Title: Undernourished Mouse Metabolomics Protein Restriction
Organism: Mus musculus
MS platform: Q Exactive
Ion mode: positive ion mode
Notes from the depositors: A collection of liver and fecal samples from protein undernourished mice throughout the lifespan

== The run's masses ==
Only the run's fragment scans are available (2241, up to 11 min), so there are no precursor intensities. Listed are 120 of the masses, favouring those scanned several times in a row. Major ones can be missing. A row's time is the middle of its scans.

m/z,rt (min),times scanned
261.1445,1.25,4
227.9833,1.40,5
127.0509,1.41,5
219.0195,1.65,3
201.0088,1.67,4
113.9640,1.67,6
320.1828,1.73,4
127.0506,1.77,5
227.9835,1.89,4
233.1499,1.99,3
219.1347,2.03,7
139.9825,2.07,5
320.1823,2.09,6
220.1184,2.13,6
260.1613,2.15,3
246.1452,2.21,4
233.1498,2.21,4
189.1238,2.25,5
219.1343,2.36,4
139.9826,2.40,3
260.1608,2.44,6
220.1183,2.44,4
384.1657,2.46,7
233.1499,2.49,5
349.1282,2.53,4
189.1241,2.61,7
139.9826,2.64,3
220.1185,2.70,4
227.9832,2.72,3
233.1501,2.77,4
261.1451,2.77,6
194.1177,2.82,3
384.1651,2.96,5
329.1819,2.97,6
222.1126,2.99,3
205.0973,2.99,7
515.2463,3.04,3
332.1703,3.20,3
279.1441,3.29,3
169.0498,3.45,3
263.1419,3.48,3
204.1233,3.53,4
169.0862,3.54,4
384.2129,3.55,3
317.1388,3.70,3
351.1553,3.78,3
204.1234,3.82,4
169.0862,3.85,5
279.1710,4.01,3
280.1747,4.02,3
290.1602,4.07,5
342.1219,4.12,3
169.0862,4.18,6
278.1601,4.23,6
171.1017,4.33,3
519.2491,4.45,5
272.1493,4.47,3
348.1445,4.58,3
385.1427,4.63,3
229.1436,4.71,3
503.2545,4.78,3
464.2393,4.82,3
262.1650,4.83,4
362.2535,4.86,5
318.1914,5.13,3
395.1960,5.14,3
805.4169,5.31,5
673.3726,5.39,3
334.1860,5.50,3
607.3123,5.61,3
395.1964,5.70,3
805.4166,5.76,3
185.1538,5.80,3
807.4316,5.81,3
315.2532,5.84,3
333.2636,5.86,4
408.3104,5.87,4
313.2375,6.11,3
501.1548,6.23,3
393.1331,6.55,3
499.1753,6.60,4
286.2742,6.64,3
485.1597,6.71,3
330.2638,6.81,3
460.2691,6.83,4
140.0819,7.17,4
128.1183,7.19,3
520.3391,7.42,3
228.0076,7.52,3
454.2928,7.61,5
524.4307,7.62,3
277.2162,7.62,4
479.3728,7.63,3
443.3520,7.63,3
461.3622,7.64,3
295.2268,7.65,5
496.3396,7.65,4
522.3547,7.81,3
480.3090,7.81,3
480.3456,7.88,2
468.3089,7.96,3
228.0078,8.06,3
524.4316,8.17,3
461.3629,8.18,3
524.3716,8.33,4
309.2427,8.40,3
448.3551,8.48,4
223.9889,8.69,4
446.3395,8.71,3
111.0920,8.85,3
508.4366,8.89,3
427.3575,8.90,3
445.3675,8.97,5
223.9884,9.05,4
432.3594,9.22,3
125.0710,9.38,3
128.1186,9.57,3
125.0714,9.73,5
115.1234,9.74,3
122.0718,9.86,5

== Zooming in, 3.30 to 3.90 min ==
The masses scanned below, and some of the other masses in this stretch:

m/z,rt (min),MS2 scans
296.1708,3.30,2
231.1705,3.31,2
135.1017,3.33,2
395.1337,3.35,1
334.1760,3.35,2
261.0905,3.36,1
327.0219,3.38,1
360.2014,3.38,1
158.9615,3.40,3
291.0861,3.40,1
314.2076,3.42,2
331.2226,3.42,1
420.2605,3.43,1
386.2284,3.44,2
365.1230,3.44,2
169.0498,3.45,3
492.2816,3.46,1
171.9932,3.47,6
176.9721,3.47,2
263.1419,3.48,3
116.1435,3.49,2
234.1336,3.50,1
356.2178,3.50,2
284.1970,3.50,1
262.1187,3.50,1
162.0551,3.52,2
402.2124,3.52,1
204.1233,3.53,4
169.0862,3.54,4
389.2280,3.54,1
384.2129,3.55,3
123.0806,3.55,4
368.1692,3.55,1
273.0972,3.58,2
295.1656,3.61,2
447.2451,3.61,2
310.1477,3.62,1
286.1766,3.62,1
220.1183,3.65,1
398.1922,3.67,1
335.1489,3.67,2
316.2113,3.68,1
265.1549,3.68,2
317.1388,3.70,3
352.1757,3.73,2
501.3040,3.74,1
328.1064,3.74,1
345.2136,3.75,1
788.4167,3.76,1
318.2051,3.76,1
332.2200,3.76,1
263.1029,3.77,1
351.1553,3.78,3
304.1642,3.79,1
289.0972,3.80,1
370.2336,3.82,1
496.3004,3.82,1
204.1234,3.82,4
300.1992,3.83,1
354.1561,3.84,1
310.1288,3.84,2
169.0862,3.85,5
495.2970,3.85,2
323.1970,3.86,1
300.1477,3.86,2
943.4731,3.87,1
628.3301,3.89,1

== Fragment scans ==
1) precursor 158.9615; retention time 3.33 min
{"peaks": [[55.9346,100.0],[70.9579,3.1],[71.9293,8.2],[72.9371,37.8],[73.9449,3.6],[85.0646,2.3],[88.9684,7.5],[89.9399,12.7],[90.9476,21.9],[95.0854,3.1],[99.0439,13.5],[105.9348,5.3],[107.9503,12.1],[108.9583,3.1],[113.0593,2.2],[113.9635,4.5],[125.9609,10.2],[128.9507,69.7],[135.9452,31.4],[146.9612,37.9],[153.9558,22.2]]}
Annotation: Likely salt cluster ion.

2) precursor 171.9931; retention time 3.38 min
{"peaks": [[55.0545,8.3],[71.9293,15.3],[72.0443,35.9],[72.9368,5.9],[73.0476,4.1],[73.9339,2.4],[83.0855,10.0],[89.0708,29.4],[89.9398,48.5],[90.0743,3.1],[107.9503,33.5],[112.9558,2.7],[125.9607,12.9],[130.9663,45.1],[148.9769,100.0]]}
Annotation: Likely inorganic or metal-containing ion.

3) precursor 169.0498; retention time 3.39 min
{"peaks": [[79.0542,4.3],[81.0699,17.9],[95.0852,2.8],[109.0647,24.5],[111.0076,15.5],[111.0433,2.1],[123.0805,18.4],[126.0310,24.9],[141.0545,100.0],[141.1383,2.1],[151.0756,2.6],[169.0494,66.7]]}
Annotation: Tentatively 2,6-Dimethoxyquinone, COC1=CC(=O)C=C(OC)C1=O (C8H8O4, [M+H]+). Likely class: Organooxygen compounds.
Peaks:
- 79.0542 = C6H7+ (C2H2O4 lost)
- 81.0699 = C6H9+ (C2O4 lost)
- 111.0076 = C5H3O3+ (C3H6O lost)
- 126.0310 = C6H6O3+•
- 141.0545 = C7H9O3+ (CO lost)
- 169.0494 = C8H9O4+ precursor
Candidates for C8H8O4 [M+H]+, with the chance of each:
- 2,6-Dimethoxyquinone, COC1=CC(=O)C=C(OC)C1=O: 69%
- 2,5-Dimethoxy-1,4-benzoquinone, COC1=CC(=O)C(OC)=CC1=O: 8%
- 4,5-dimethoxycyclohexa-3,5-diene-1,2-dione, COC1=CC(=O)C(=O)C=C1OC: 7%
- 3,5-dimethoxycyclohexa-3,5-diene-1,2-dione, COC1=CC(=O)C(=O)C(OC)=C1: 3%
- not listed: 13%

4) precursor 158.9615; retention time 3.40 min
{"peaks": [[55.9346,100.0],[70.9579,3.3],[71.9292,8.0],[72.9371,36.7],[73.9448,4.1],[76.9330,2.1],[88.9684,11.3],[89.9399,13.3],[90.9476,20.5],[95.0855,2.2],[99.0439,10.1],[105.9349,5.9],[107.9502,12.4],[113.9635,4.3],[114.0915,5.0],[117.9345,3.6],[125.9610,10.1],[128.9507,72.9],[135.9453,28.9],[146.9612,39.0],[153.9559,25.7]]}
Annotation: Likely salt cluster ion.

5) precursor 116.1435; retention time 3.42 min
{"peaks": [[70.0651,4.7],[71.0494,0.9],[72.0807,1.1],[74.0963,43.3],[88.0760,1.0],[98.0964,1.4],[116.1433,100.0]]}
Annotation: Ion C7H18N+, likely [M+H]+ of C7H17N; structure open. Likely class: Organonitrogen compounds.
Peaks:
- 74.0963 = C4H12N+ (C3H6 lost)
- 116.1433 = C7H18N+ precursor
Candidates for C7H17N [M+H]+, with the chance of each:
- Butylisopropylamine, CCCCNC(C)C: 17%
- methanidyl(dipropyl)azanium, [CH2-][NH+](CCC)CCC: 3%
- not listed: 80%

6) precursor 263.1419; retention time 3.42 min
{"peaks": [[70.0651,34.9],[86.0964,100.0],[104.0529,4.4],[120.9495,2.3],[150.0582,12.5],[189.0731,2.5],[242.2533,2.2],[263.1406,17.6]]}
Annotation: Ion C11H23N2O3S+, likely [M+H]+ of C11H22N2O3S; structure open. Likely class: Carboxylic acids and derivatives.
Peaks:
- 70.0651 = C4H8N+
- 86.0964 = C5H12N+
- 104.0529 = C4H10NS+
- 150.0582 = C5H12NO2S+
- 263.1406 = C11H23N2O3S+ precursor
Candidates for C11H22N2O3S [M+H]+, with the chance of each:
- Leu-met, CSCCC(NC(=O)C(N)CC(C)C)C(=O)O: 17%
- H-Ile-Met-OH, CCC(C)C(N)C(=O)NC(CCSC)C(=O)O: 7%
- not listed: 76%

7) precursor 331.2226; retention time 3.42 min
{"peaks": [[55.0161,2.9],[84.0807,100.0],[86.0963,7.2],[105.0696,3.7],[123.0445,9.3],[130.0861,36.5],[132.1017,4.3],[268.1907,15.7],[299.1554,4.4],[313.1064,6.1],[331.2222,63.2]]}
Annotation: Ion C16H31N2O5+, likely [M+H]+ of C16H30N2O5; structure open. Likely class: Carboxylic acids and derivatives.
Peaks:
- 84.0807 = C5H10N+
- 86.0963 = C5H12N+
- 123.0445 = C7H7O2+
- 130.0861 = C6H12NO2+
- 132.1017 = C6H14NO2+
- 268.1907 = C15H26NO3+ (CH5NO2 lost)
- 331.2222 = C16H31N2O5+ precursor
Candidates for C16H30N2O5 [M+H]+, with the chance of each:
- NC(CCCCNC(=O)CCCCCCCCC(=O)O)C(=O)O (in silico): 12%
- NCCCCC(NC(=O)CCCCCCCCC(=O)O)C(=O)O (in silico): 7%
- not listed: 81%

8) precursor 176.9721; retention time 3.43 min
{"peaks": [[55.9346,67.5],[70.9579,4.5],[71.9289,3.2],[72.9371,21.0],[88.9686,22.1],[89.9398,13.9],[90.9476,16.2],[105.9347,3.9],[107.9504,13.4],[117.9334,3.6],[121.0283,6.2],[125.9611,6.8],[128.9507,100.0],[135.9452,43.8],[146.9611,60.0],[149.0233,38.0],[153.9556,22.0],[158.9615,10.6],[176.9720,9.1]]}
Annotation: Likely inorganic or metal-containing ion.

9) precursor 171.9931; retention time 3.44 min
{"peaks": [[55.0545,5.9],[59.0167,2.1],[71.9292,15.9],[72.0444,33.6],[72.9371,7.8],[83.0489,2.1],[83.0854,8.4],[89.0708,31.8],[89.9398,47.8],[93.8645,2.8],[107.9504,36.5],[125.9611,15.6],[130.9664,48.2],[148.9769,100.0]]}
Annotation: Likely inorganic or metal-containing ion.

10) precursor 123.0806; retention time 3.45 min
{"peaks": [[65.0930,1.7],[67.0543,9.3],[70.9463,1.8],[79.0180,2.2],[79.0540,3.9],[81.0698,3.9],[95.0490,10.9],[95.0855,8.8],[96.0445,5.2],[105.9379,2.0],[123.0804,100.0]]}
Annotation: Ion C8H11O+, likely [M+H]+ of C8H10O; structure open.
Peaks:
- 67.0543 = C5H7+ (C3H4O lost)
- 79.0180 = C5H3O+ (C3H8 lost)
- 79.0540 = C6H7+ (C2H4O lost)
- 81.0698 = C6H9+ (C2H2O lost)
- 95.0490 = C6H7O+ (C2H4 lost)
- 95.0855 = C7H11+ (CO lost)
- 123.0804 = C8H11O+ precursor

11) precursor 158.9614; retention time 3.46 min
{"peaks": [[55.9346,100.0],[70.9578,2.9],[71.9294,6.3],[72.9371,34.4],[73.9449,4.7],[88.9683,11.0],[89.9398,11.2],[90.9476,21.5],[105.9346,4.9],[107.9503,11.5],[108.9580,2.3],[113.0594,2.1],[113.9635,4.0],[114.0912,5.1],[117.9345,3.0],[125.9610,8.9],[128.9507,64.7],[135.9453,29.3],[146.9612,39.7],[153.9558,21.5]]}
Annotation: Likely salt cluster ion.

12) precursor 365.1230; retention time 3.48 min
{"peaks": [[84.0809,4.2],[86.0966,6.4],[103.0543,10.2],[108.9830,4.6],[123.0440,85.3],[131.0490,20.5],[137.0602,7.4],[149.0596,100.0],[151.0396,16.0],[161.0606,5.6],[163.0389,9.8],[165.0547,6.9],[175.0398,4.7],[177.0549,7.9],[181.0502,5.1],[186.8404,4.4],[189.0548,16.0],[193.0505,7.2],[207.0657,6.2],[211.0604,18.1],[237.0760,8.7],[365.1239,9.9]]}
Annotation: Ion C18H21O8+, likely [M+H]+ of C18H20O8; structure open.
Peaks:
- 103.0543 = C8H7+
- 123.0440 = C7H7O2+
- 131.0490 = C9H7O+
- 137.0602 = C8H9O2+
- 149.0596 = C9H9O2+
- 151.0396 = C8H7O3+
- 161.0606 = C10H9O2+
- 163.0389 = C9H7O3+
- 165.0547 = C9H9O3+
- 175.0398 = C10H7O3+
- 177.0549 = C10H9O3+
- 181.0502 = C9H9O4+
- 189.0548 = C11H9O3+
- 207.0657 = C11H11O4+
- 211.0604 = C10H11O5+
- 237.0760 = C12H13O5+
- 365.1239 = C18H21O8+ precursor

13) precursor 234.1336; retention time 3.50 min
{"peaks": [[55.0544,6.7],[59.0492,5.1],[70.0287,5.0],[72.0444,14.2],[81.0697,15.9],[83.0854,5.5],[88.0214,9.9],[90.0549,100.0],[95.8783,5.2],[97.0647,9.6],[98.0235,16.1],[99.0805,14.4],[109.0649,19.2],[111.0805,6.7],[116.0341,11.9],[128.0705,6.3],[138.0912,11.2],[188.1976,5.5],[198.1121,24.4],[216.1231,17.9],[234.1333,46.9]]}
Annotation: Level 3: related to the [M+H]+ ion of pantothenic acid, CC(C)(CO)C(O)C(=O)NCCC(=O)O, with +CH2 (+14.0157 Da). (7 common, 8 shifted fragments) So [M+H]+ of C10H19NO5. The scaffold is a hypothesis.
Peaks:
- 55.0544 = C4H7+
- 59.0492 = C3H7O+
- 70.0287 = C3H4NO+
- 72.0444 = C3H6NO+
- 81.0697 = C6H9+
- 83.0854 = C6H11+
- 90.0549 = C3H8NO2+
- 97.0647 = C6H9O+
- 98.0235 = C4H4NO2+
- 99.0805 = C6H11O+
- 109.0649 = C7H9O+
- 116.0341 = C4H6NO3+
- 138.0912 = C8H12NO+
- 198.1121 = C10H16NO3+ (2 H2O lost)
- 216.1231 = C10H18NO4+ (H2O lost)
- 234.1333 = C10H20NO5+ precursor

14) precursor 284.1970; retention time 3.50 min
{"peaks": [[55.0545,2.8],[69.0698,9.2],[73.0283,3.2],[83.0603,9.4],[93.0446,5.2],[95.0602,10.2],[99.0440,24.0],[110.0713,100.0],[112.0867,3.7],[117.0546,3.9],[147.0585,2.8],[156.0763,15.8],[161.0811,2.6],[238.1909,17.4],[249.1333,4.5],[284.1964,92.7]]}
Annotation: Ion C14H26N3O3+, likely [M+H]+ of C14H25N3O3; structure open.
Peaks:
- 69.0698 = C5H9+
- 83.0603 = C4H7N2+
- 93.0446 = C5H5N2+
- 95.0602 = C5H7N2+
- 99.0440 = C5H7O2+
- 110.0713 = C5H8N3+
- 156.0763 = C6H10N3O2+
- 238.1909 = C13H24N3O+ (CH2O2 lost)
- 284.1964 = C14H26N3O3+ precursor

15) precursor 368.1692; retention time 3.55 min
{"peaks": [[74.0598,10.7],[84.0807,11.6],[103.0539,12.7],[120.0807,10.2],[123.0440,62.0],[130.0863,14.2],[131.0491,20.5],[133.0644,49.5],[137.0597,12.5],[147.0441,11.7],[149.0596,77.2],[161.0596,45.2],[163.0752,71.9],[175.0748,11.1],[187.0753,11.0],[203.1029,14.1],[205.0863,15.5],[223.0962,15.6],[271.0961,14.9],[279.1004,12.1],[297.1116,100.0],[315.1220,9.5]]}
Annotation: Ion C18H26NO7+, likely [M+NH4]+ of C18H22O7; structure open. This scan alone may not settle the call.
Peaks:
- 103.0539 = C8H7+
- 123.0440 = C7H7O2+
- 131.0491 = C9H7O+
- 133.0644 = C9H9O+
- 137.0597 = C8H9O2+
- 147.0441 = C9H7O2+
- 149.0596 = C9H9O2+
- 161.0596 = C10H9O2+
- 163.0752 = C10H11O2+
- 175.0748 = C11H11O2+
- 187.0753 = C12H11O2+
- 205.0863 = C12H13O3+
- 223.0962 = C12H15O4+
- 271.0961 = C16H15O4+
- 279.1004 = C18H15O3+
- 297.1116 = C18H17O4+
- 315.1220 = C18H19O5+ (2 H2O + NH3 lost)
Candidates for C18H22O7 [M+NH4]+, with the chance of each:
- Oc1ccc(C(O)C(O)COCC(O)C(O)c2ccc(O)cc2)cc1: 17%
- not listed: 83%

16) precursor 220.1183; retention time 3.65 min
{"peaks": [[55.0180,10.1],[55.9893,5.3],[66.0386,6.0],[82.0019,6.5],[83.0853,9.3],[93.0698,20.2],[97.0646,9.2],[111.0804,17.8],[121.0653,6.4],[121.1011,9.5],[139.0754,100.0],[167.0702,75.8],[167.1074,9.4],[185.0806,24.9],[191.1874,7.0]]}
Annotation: Ion C9H18NO5+, likely [M+NH4]+ of C9H14O5; structure open.
Peaks:
- 55.0180 = C3H3O+
- 83.0853 = C6H11+
- 93.0698 = C7H9+
- 97.0646 = C6H9O+
- 111.0804 = C7H11O+
- 121.0653 = C8H9O+
- 139.0754 = C8H11O2+
- 167.0702 = C9H11O3+ (2 H2O + NH3 lost)
- 185.0806 = C9H13O4+ (H2O + NH3 lost)
Candidates for C9H14O5 [M+NH4]+, with the chance of each:
- 5-oxononanedioic acid, O=C(O)CCCC(=O)CCCC(=O)O: 6%
- 4-oxononanedioic acid, O=C(O)CCCCC(=O)CCC(=O)O: 5%
- not listed: 89%

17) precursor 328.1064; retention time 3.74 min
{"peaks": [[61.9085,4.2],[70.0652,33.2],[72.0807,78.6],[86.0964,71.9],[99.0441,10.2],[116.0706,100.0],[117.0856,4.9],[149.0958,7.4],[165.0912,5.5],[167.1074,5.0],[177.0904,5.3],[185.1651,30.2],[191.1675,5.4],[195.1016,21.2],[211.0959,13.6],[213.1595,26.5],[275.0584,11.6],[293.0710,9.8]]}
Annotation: Small ions: 165.0912 C10H13O2+, 149.0958 C10H13O+, 116.0706 C5H10NO2+, 99.0441 C5H7O2+, 86.0964 C5H12N+, 72.0807 C4H10N+, 70.0652 C4H8N+. Often a marker: 86.0964 (leucine or isoleucine immonium), 70.0652 (proline immonium); isomers are possible.

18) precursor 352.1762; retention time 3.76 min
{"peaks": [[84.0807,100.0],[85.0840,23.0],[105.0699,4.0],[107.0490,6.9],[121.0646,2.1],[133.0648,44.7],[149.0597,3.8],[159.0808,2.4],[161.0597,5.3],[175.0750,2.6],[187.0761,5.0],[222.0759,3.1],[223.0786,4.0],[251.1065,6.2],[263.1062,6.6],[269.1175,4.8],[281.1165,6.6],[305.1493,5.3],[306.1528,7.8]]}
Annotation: Ion formula probably C18H26NO6+. This scan alone may not settle the call.
Peaks:
- 105.0699 = C8H9+
- 107.0490 = C7H7O+
- 133.0648 = C9H9O+
- 161.0597 = C10H9O2+
- 187.0761 = C12H11O2+
- 251.1065 = C17H15O2+
- 263.1062 = C18H15O2+
- 269.1175 = C17H17O3+
- 281.1165 = C18H17O3+

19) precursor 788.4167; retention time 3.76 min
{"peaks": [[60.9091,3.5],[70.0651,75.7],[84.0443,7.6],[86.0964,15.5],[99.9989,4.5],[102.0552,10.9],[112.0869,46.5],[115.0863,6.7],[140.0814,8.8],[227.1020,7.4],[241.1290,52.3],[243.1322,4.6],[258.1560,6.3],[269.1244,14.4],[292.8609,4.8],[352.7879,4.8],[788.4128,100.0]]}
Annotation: Ion formula probably C33H58N9O13+. This scan alone may not settle the call.
Peaks:
- 70.0651 = C4H8N+
- 84.0443 = C4H6NO+
- 86.0964 = C5H12N+
- 102.0552 = C4H8NO2+
- 112.0869 = C5H10N3+
- 115.0863 = C5H11N2O+
- 140.0814 = C6H10N3O+
- 227.1020 = C10H15N2O4+
- 258.1560 = C10H20N5O3+
- 269.1244 = C11H17N4O4+
- 788.4128 = C33H58N9O13+ precursor

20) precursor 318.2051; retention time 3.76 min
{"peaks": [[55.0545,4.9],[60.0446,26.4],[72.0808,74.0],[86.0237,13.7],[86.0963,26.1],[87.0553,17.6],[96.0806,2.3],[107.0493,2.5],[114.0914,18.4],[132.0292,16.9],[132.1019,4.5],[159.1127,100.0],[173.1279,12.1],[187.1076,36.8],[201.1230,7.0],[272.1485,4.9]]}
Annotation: Small ions: 114.0914 C6H12NO+, 87.0553 C3H7N2O+, 86.0963 C5H12N+, 86.0237 C3H4NO2+, 72.0808 C4H10N+, 60.0446 C2H6NO+. Often a marker: 86.0963 (leucine or isoleucine immonium); isomers are possible.

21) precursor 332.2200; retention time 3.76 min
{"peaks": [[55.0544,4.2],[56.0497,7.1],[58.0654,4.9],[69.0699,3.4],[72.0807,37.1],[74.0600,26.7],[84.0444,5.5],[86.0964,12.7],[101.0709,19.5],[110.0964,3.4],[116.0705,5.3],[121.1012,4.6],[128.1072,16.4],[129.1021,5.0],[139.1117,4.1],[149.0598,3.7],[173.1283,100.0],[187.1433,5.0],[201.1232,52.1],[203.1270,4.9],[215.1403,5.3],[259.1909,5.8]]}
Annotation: Ion C15H30N3O5+, likely [M+H]+ of C15H29N3O5; structure open.
Peaks:
- 55.0544 = C4H7+
- 56.0497 = C3H6N+
- 58.0654 = C3H8N+
- 72.0807 = C4H10N+
- 74.0600 = C3H8NO+
- 84.0444 = C4H6NO+
- 86.0964 = C5H12N+
- 101.0709 = C4H9N2O+
- 116.0705 = C5H10NO2+
- 121.1012 = C9H13+
- 128.1072 = C7H14NO+
- 129.1021 = C6H13N2O+
- 139.1117 = C9H15O+
- 173.1283 = C8H17N2O2+
- 187.1433 = C9H19N2O2+
- 201.1232 = C9H17N2O3+
- 259.1909 = C14H27O4+ (CH3N3O lost)
Candidates for C15H29N3O5 [M+H]+, with the chance of each:
- Thr-Val-Leu, CC(C)CC(NC(=O)C(NC(=O)C(N)C(C)O)C(C)C)C(=O)O: 20%
- Thr-Val-Ile, CCC(C)C(NC(=O)C(NC(=O)C(N)C(C)O)C(C)C)C(=O)O: 14%
- not listed: 66%

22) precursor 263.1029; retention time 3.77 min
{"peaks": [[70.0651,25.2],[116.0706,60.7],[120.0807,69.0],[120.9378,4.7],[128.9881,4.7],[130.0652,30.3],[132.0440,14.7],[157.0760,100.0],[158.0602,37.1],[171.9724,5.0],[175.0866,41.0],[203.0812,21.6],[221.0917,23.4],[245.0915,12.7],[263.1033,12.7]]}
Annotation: Ion C13H15N2O4+, likely [M+H]+ of C13H14N2O4; structure open.
Peaks:
- 70.0651 = C4H8N+
- 116.0706 = C5H10NO2+
- 120.0807 = C8H10N+
- 130.0652 = C9H8N+
- 132.0440 = C8H6NO+
- 157.0760 = C10H9N2+
- 158.0602 = C10H8NO+
- 175.0866 = C10H11N2O+ (C3H4O3 lost)
- 203.0812 = C11H11N2O2+ (C2H4O2 lost)
- 221.0917 = C11H13N2O3+ (C2H2O lost)
- 245.0915 = C13H13N2O3+ (H2O lost)
- 263.1033 = C13H15N2O4+ precursor
Candidates for C13H14N2O4 [M+H]+, with the chance of each:
- CC(=O)N1C(C(=O)O)CC2(O)c3ccccc3NC12: 16%
- not listed: 84%

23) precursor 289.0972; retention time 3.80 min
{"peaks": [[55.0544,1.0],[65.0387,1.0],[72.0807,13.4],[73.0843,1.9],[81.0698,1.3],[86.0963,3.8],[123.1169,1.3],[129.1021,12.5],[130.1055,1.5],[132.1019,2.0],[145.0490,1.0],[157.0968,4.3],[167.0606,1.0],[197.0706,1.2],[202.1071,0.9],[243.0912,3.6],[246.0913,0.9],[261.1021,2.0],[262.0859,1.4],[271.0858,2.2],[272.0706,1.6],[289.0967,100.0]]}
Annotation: Ion formula probably C18H13N2O2+.

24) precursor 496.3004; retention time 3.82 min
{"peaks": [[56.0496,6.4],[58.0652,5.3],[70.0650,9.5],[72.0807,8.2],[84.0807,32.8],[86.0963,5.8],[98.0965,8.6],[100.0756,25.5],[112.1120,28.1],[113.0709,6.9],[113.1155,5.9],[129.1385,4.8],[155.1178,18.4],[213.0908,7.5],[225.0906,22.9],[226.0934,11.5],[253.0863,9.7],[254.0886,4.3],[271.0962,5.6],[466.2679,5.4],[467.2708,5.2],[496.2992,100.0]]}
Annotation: Ion C28H39N4O4+, likely [M+H]+ of C28H38N4O4; structure open. The selected precursor is its M+1 isotope peak.

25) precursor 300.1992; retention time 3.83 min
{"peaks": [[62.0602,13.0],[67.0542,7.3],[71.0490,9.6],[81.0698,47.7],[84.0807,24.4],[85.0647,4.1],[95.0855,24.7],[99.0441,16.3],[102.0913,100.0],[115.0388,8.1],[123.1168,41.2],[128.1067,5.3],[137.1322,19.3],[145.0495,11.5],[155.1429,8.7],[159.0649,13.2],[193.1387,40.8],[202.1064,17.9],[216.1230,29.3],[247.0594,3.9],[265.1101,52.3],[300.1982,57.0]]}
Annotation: Small ions: 155.1429 C10H19O+, 137.1322 C10H17+, 123.1168 C9H15+, 102.0913 C5H12NO+, 99.0441 C5H7O2+, 95.0855 C7H11+, 84.0807 C5H10N+, 81.0698 C6H9+, 71.0490 C4H7O+, 67.0542 C5H7+, 62.0602 C2H8NO+. Often a marker: 84.0807 (lysine or pipecolate immonium); isomers are possible.

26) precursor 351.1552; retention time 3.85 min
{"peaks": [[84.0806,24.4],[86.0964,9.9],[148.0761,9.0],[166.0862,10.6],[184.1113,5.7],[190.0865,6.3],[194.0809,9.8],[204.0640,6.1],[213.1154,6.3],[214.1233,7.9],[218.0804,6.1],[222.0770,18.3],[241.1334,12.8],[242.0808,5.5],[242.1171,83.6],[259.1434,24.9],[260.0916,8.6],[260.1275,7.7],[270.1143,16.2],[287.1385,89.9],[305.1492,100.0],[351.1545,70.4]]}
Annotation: Ion C17H23N2O6+, likely [M+H]+ of C17H22N2O6; structure open. Likely class: Carboxylic acids and derivatives.
Peaks:
- 84.0806 = C5H10N+
- 86.0964 = C5H12N+
- 148.0761 = C9H10NO+
- 166.0862 = C9H12NO2+
- 184.1113 = C13H14N+
- 190.0865 = C11H12NO2+
- 194.0809 = C10H12NO3+
- 214.1233 = C14H16NO+
- 218.0804 = C12H12NO3+
- 241.1334 = C15H17N2O+
- 242.0808 = C14H12NO3+
- 242.1171 = C15H16NO2+
- 259.1434 = C15H19N2O2+ (C2H4O4 lost)
- 260.0916 = C14H14NO4+ (C3H9NO2 lost)
- 260.1275 = C15H18NO3+ (C2H5NO3 lost)
- 287.1385 = C16H19N2O3+ (CH2O2 + H2O lost)
- 305.1492 = C16H21N2O4+ (CH2O2 lost)
- 351.1545 = C17H23N2O6+ precursor

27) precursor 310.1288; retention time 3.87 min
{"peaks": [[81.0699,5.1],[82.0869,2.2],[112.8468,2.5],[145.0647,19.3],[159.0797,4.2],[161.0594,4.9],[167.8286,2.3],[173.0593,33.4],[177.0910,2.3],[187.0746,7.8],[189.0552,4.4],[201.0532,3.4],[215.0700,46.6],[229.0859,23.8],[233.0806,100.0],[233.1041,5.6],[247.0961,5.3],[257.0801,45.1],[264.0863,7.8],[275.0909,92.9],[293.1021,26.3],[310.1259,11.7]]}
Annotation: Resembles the [M+NH4]+ spectrum of 8-hydroxy-3-(4-oxopentyl)-3,4-dihydroisochromen-1-one (CC(=O)CCCC1Cc2cccc(O)c2C(=O)O1, m/z 266.1387); the precursor differs by +CO2. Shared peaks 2, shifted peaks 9. Ion C15H20NO6+, neutral C15H16O6. Treat the relationship as a lead only.
Peaks:
- 145.0647 = C10H9O+
- 161.0594 = C10H9O2+
- 173.0593 = C11H9O2+
- 187.0746 = C12H11O2+
- 189.0552 = C11H9O3+
- 215.0700 = C13H11O3+
- 229.0859 = C14H13O3+
- 233.0806 = C13H13O4+ (C2H7NO2 lost)
- 257.0801 = C15H13O4+ (2 H2O + NH3 lost)
- 275.0909 = C15H15O5+ (H2O + NH3 lost)
- 293.1021 = C15H17O6+ (NH3 lost)
- 310.1259 = C15H20NO6+ precursor

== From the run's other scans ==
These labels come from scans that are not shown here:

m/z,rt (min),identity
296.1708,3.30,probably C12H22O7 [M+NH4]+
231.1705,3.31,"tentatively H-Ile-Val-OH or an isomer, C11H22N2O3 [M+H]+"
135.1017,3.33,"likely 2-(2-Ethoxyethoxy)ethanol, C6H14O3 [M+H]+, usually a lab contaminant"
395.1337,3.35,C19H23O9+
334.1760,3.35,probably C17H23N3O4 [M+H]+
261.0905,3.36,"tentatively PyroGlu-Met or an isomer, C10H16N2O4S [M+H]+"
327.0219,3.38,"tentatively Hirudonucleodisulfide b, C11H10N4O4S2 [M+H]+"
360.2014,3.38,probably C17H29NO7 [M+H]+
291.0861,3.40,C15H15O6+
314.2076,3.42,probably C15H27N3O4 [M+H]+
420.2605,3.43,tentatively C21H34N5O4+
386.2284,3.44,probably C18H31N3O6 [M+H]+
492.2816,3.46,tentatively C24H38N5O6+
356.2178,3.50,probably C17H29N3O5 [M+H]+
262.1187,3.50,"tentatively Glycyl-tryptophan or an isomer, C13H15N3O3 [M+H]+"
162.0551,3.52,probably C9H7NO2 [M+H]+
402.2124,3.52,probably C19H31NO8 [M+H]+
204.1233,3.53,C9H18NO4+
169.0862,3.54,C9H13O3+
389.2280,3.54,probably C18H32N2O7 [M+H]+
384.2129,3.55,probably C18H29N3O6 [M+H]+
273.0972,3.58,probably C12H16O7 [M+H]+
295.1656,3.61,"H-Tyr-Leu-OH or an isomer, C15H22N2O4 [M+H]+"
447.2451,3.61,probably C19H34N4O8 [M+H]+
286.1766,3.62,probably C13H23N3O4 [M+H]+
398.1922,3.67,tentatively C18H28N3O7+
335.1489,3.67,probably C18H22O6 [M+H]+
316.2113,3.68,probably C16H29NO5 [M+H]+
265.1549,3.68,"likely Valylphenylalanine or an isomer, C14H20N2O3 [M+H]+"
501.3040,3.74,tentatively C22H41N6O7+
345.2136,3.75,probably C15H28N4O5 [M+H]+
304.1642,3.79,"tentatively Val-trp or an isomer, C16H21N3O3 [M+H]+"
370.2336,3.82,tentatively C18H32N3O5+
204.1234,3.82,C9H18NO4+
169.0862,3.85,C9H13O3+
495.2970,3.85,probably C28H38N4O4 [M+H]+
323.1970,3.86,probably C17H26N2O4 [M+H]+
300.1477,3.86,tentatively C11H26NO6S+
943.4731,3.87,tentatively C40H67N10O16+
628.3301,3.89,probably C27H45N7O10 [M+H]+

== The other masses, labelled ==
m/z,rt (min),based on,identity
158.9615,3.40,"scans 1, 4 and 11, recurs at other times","probably a salt cluster ion (perhaps background, or a peak's tail)"
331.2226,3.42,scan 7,probably C16H30N2O5 [M+H]+
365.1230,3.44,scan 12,probably C18H20O8 [M+H]+
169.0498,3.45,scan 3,"tentatively 2,6-Dimethoxyquinone, C8H8O4 [M+H]+"
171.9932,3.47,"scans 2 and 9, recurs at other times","probably an inorganic or metal-containing ion (perhaps background, or a peak's tail)"
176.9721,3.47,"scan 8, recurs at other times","probably an inorganic or metal-containing ion (perhaps background, or a peak's tail)"
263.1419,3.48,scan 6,probably C11H22N2O3S [M+H]+
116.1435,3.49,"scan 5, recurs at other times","probably C7H17N [M+H]+ (perhaps background, or a peak's tail)"
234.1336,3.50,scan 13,probably C10H19NO5 [M+H]+
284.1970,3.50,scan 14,probably C14H25N3O3 [M+H]+
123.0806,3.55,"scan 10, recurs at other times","probably C8H10O [M+H]+ (perhaps background, or a peak's tail)"
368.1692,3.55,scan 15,probably C18H22O7 [M+NH4]+
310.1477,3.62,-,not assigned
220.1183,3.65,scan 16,probably C9H14O5 [M+NH4]+
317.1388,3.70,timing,probably [M+H-H2O]+ of the molecule that gives 335.1489 (C18H22O6)
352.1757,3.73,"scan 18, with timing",probably [M+NH4]+ of the molecule that gives 335.1489 (C18H22O6)
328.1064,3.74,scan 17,not assigned
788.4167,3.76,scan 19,tentatively C33H58N9O13+
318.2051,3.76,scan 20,not assigned
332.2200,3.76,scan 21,probably C15H29N3O5 [M+H]+
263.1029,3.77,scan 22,probably C13H14N2O4 [M+H]+
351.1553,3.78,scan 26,probably C17H22N2O6 [M+H]+
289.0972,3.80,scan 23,tentatively C18H13N2O2+
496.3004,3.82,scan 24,perhaps an isotope peak of C28H39N4O4+
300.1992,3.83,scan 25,not assigned
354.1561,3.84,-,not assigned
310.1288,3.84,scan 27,probably C15H16O6 [M+NH4]+

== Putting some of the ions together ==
- At 3.67 min, 3 masses probably come from one molecule, C18H22O6: 335.1489 [M+H]+, 352.1757 [M+NH4]+ and 317.1388 [M+H-H2O]+.